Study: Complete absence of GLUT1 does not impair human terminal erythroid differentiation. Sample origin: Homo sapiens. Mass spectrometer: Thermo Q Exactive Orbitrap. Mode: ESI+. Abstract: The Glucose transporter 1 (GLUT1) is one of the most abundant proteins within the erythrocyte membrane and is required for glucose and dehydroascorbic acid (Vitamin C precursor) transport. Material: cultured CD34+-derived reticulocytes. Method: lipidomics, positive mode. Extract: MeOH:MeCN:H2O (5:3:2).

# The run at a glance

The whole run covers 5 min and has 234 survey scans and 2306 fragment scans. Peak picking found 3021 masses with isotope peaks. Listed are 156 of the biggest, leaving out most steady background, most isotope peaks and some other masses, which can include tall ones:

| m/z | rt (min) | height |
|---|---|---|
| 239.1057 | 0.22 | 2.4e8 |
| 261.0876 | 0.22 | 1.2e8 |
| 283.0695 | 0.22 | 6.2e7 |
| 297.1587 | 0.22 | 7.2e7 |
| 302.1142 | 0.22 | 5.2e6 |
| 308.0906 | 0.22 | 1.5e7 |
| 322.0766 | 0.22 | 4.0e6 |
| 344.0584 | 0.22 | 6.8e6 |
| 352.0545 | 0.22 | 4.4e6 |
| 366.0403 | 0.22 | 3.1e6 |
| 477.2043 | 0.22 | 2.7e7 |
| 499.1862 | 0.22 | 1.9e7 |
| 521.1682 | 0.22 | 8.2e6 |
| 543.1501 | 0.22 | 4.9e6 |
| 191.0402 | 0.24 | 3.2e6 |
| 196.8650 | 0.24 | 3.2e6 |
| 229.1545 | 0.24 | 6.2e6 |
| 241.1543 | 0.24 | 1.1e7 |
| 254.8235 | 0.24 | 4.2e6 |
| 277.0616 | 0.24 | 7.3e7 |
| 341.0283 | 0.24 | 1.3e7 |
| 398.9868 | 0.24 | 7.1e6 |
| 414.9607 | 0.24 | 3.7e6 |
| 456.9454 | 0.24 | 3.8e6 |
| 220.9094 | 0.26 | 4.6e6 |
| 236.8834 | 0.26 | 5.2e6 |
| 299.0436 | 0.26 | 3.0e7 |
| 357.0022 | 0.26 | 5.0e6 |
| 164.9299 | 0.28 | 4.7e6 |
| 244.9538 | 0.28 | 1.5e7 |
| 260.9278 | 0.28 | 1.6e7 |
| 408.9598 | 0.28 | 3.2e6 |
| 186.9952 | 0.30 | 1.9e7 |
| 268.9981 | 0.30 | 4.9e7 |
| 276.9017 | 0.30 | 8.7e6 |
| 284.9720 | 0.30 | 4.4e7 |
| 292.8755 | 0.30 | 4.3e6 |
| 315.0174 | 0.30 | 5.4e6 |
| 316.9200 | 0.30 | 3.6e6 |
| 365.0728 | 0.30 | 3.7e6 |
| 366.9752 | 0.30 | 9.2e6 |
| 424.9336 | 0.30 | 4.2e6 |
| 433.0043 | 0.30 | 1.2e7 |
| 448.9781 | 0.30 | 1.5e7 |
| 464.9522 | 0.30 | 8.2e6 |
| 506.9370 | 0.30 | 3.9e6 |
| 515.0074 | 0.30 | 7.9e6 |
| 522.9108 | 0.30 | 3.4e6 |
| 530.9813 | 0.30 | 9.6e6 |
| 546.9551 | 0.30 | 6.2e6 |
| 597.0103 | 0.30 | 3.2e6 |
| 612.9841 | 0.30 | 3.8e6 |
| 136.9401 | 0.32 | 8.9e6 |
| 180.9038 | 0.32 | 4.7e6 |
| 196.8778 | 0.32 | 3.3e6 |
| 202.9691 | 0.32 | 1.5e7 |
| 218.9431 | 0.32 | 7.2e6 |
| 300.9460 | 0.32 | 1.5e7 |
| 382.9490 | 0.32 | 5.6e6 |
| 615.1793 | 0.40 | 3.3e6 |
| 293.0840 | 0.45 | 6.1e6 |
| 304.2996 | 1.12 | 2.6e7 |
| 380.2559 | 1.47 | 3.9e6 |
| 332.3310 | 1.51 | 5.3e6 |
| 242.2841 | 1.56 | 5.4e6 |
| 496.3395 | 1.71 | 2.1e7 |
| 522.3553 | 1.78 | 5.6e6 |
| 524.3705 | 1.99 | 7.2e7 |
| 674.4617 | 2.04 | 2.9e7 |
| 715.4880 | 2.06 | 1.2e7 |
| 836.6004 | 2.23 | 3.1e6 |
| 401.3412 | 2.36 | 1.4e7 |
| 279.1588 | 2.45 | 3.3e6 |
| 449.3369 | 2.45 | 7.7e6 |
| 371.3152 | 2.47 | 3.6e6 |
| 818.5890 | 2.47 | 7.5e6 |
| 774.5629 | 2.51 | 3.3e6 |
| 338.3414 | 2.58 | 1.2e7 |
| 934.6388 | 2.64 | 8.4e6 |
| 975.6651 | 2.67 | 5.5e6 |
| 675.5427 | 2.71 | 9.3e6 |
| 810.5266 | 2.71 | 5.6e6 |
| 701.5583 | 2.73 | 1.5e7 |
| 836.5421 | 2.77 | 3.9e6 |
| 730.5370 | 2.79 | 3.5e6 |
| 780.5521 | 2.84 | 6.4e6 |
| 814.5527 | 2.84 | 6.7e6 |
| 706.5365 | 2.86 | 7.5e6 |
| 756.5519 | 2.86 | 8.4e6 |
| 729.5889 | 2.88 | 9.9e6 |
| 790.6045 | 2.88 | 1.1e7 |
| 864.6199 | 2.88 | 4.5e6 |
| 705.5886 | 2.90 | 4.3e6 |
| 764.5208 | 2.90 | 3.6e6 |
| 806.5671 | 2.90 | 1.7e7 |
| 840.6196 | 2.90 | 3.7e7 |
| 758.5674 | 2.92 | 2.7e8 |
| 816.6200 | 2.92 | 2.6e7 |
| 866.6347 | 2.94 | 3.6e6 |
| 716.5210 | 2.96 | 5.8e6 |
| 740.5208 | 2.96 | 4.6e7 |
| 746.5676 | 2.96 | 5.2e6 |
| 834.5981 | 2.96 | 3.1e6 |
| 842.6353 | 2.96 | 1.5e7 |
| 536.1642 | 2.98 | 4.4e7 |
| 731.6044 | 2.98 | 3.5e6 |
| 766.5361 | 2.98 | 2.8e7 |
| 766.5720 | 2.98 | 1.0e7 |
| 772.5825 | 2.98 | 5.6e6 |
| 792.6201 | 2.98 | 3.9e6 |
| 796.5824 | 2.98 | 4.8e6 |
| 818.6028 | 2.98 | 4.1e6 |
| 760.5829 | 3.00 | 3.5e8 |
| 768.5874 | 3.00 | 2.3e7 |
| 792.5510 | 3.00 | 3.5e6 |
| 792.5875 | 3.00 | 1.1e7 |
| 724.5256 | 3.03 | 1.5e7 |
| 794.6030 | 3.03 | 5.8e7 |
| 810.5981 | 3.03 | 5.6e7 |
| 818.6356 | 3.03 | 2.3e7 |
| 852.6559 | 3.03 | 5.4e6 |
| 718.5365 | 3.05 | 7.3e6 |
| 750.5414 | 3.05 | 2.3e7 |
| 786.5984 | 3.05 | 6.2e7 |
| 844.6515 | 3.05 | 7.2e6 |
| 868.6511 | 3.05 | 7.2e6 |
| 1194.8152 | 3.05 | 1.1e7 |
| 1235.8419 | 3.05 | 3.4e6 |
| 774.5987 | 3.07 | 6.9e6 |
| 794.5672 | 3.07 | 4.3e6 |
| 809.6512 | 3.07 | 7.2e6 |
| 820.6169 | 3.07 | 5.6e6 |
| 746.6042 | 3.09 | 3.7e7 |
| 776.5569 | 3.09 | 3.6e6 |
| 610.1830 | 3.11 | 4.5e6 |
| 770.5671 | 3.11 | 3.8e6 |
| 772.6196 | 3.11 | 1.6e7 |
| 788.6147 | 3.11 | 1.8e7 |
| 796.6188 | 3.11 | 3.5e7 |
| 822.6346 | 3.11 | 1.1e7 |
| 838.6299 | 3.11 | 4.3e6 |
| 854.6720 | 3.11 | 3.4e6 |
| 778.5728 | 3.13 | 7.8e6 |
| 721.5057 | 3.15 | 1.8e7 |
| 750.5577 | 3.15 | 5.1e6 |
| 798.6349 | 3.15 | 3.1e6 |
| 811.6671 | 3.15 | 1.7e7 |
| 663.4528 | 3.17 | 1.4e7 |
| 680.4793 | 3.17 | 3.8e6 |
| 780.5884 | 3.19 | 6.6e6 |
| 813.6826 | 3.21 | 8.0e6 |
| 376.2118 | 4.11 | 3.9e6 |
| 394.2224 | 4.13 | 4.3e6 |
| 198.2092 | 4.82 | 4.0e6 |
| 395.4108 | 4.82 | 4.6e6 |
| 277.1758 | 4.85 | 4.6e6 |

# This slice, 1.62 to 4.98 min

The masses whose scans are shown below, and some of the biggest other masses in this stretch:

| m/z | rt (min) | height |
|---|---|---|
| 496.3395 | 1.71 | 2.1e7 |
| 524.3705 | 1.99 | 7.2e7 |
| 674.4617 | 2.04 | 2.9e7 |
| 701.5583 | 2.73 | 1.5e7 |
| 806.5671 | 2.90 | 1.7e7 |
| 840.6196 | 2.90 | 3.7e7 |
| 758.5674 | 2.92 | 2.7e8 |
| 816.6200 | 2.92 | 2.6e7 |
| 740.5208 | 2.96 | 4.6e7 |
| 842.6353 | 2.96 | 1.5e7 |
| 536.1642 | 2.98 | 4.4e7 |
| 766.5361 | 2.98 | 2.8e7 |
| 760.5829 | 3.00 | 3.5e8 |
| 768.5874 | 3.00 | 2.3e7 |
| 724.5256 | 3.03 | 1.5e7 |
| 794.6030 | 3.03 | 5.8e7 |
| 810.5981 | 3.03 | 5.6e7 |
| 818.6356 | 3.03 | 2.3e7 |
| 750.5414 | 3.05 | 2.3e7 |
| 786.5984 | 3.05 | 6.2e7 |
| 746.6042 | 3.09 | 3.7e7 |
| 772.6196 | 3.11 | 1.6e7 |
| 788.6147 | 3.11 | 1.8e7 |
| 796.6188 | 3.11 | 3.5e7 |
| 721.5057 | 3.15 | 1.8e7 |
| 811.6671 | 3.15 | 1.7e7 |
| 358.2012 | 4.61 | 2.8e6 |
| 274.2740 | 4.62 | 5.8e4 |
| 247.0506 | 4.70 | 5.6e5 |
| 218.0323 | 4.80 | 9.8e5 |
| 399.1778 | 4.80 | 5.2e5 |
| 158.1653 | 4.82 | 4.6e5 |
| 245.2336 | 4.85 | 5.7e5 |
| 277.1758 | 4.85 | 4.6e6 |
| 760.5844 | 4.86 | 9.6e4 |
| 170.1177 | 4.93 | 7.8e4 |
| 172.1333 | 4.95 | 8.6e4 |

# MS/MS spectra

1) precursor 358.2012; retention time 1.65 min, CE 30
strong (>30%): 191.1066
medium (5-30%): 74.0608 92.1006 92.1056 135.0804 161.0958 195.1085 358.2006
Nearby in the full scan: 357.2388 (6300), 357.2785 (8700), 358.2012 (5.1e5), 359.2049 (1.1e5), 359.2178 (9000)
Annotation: [M+NH4]+ of C21H24O4, probably Bisphenol A diglycidyl ether, CC(C)(c1ccc(OCC2CO2)cc1)c1ccc(OCC2CO2)cc1. (p = 0.88). Class: Benzene and substituted derivatives.
Chance of each structure for C21H24O4 [M+NH4]+: 88% Bisphenol A diglycidyl ether, CC(C)(c1ccc(OCC2CO2)cc1)c1ccc(OCC2CO2)cc1 | 12% other
Peak formulas, by exact mass: 135.0804 C9H11O+ | 161.0958 C11H13O+ | 191.1066 C12H15O2+ | 358.2006 C21H28NO4+ (precursor)

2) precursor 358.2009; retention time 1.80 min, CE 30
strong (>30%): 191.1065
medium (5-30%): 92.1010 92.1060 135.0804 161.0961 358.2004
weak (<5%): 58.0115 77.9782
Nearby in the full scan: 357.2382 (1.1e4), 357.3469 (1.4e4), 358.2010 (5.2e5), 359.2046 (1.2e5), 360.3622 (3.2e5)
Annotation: [M+NH4]+ of C21H24O4, probably Bisphenol A diglycidyl ether, CC(C)(c1ccc(OCC2CO2)cc1)c1ccc(OCC2CO2)cc1. (p = 0.88). Class: Benzene and substituted derivatives.
Chance of each structure for C21H24O4 [M+NH4]+: 88% Bisphenol A diglycidyl ether, CC(C)(c1ccc(OCC2CO2)cc1)c1ccc(OCC2CO2)cc1 | 12% other
Peak formulas, by exact mass: 135.0804 C9H11O+ | 161.0961 C11H13O+ | 191.1065 C12H15O2+ | 358.2004 C21H28NO4+ (precursor)

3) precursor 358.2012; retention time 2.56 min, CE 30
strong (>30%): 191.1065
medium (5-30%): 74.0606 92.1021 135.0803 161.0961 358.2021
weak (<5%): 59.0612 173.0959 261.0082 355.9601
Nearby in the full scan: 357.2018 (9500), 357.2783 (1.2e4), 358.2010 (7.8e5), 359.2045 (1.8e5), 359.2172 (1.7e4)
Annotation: The ion is C21H28NO4+. (p = 1.00). Class: Benzene and substituted derivatives.
Peak formulas, by exact mass: 135.0803 C9H11O+ | 161.0961 C11H13O+ | 191.1065 C12H15O2+ | 358.2021 C21H28NO4+ (precursor)

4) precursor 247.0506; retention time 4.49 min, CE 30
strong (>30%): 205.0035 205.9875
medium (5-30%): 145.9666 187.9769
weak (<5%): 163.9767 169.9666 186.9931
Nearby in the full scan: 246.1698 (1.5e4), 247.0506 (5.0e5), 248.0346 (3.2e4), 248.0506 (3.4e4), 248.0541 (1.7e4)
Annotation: Reads as inorganic or metal-containing ion. (p = 0.80)

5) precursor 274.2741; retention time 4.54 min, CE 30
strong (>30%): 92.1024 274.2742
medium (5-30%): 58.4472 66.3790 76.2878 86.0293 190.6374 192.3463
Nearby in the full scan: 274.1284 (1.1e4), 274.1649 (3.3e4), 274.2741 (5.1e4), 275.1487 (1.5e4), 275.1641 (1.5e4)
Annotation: Tentative composition C16H36NO2+. A better scan would help confirm this. Some main peaks are unassigned, so the spectrum may be mixed. The spectrum may be mixed.

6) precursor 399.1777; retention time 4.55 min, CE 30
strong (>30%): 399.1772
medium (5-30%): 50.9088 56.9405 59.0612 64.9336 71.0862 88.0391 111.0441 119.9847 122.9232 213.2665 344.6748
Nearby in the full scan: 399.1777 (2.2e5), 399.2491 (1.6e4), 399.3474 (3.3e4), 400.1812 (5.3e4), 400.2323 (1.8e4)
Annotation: The ion is C21H28NaO6+. This ion alone may not settle the call.

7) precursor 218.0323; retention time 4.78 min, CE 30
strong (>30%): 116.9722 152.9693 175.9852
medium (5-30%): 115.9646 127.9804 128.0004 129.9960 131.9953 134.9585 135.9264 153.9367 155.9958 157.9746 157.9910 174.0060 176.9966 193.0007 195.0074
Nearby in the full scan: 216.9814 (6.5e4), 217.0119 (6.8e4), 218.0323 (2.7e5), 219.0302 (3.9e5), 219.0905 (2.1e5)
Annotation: Reads as inorganic or metal-containing ion. (p = 0.65)

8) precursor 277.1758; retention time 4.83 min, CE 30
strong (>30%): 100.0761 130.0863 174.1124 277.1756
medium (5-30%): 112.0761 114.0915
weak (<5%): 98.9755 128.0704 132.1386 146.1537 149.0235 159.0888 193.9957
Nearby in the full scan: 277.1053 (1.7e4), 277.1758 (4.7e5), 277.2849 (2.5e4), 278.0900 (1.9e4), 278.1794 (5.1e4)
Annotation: Tentative composition C12H25N2O5+. (p = 0.81).
Peak formulas, by exact mass: 100.0761 C5H10NO+ | 112.0761 C6H10NO+ | 114.0915 C6H12NO+ | 130.0863 C6H12NO2+ | 174.1124 C8H16NO3+ | 277.1756 C12H25N2O5+ (precursor)

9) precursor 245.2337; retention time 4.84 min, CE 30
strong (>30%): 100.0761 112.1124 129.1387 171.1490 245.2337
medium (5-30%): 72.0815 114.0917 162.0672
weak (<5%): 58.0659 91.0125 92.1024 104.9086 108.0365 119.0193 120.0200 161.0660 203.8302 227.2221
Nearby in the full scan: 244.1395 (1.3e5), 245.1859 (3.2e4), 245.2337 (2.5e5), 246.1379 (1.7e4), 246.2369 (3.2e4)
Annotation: Level 2: N1-acetylspermine | C12H28N4O | [M+H]+ | CC(O)=NCCCNCCCCNCCCN. Belongs to Organic acids and derivatives > Carboxylic acids and derivatives.
Peak formulas, by exact mass: 58.0659 C3H8N+ | 72.0815 C4H10N+ | 100.0761 C5H10NO+ | 112.1124 C7H14N+ | 129.1387 C7H17N2+ | 171.1490 C9H19N2O+ loss of C3H10N2 | 245.2337 C12H29N4O+ (precursor)

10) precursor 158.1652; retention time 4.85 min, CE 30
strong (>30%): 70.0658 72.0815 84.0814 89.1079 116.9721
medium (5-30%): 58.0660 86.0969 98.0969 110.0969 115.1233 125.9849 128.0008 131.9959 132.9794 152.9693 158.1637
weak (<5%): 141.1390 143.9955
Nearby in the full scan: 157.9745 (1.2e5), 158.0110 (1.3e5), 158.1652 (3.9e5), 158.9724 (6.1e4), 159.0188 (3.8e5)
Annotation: C8H20N3+; most likely C8H19N3 as [M+H]+. No structure assigned. (p = 0.94). Class: Organonitrogen compounds.
Chance of each structure for C8H19N3 [M+H]+: 15% NCC=CCNCCCCN (in silico) | 3% CNCCCNCC=CCN (in silico) | 82% other
Peak formulas, by exact mass: 58.0660 C3H8N+ | 70.0658 C4H8N+ loss of C4H12N2 | 72.0815 C4H10N+ loss of C4H10N2 | 84.0814 C5H10N+ loss of C3H10N2 | 86.0969 C5H12N+ loss of C3H8N2 | 89.1079 C4H13N2+ loss of C4H7N | 98.0969 C6H12N+ loss of C2H8N2 | 115.1233 C6H15N2+ loss of C2H5N | 141.1390 C8H17N2+ loss of NH3

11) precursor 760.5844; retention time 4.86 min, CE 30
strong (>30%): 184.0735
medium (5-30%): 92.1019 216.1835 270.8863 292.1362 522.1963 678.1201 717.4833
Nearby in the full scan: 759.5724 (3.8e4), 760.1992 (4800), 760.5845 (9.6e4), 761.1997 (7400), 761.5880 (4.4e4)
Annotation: phosphatidylcholine; PC 34:1; C42H82NO8P; [M+H]+.
Peak formulas, by exact mass: 184.0735 C5H15NO4P+

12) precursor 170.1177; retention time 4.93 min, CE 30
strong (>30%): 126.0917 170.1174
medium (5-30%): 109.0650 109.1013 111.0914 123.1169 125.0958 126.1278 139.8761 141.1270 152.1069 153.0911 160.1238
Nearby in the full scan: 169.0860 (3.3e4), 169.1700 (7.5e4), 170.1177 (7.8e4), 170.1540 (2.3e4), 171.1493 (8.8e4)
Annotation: The ion is C9H16NO2+. (p = 0.99).
Peak formulas, by exact mass: 109.0650 C7H9O+ loss of C2H7NO | 109.1013 C8H13+ loss of CH3NO2 | 125.0958 C8H13O+ loss of CH3NO | 126.0917 C7H12NO+ loss of C2H4O | 126.1278 C8H16N+ loss of CO2 | 152.1069 C9H14NO+ loss of H2O | 153.0911 C9H13O2+ loss of NH3 | 170.1174 C9H16NO2+ (precursor)

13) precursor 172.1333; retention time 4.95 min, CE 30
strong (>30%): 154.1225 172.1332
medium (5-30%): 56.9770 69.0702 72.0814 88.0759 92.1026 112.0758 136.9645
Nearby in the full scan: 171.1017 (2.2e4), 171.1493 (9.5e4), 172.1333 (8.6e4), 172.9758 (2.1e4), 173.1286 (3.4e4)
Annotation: The ion is C9H18NO2+. (p = 1.00).
Peak formulas, by exact mass: 69.0702 C5H9+ | 72.0814 C4H10N+ | 88.0759 C4H10NO+ loss of C5H8O | 112.0758 C6H10NO+ loss of C3H8O | 154.1225 C9H16NO+ loss of H2O | 172.1332 C9H18NO2+ (precursor)

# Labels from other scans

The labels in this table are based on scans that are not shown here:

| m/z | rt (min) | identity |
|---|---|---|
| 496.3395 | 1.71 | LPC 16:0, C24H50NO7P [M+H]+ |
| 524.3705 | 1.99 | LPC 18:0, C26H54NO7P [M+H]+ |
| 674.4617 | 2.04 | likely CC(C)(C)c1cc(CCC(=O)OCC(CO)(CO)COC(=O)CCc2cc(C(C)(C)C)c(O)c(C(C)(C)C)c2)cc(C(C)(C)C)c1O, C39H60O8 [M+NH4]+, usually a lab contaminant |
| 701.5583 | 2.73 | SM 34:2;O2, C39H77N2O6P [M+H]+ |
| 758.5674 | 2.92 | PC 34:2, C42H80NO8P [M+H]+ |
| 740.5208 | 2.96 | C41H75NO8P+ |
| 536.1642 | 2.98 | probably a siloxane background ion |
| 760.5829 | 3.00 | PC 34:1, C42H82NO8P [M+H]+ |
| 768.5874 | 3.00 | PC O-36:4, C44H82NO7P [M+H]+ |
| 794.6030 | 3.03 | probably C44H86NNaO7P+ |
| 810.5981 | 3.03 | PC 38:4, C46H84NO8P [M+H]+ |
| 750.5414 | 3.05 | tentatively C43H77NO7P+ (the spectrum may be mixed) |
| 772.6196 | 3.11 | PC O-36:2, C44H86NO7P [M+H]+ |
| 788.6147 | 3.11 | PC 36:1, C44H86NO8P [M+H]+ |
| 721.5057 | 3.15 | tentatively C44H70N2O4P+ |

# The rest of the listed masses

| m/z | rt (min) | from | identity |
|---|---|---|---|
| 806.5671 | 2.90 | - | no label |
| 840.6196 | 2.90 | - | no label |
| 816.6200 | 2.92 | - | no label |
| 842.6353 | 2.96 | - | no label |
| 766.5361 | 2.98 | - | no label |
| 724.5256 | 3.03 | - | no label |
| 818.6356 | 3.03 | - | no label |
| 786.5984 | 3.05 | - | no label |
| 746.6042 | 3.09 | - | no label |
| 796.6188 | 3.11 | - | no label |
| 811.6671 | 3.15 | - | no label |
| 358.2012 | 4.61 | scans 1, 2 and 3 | likely Bisphenol A diglycidyl ether, C21H24O4 [M+NH4]+, usually a lab contaminant |
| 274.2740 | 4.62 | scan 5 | tentatively C16H36NO2+ (the spectrum may be mixed) |
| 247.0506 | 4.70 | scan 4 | probably an inorganic or metal-containing ion |
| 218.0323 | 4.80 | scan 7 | probably an inorganic or metal-containing ion |
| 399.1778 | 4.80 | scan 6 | probably C21H28NaO6+ |
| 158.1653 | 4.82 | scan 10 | probably C8H19N3 [M+H]+ |
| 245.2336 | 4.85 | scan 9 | putatively N1-acetylspermine, C12H28N4O [M+H]+ |
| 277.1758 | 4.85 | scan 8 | tentatively C12H25N2O5+ |
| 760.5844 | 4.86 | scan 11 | PC 34:1, C42H82NO8P [M+H]+ |
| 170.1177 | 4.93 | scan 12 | C9H16NO2+ |
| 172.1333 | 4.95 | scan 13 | C9H18NO2+ |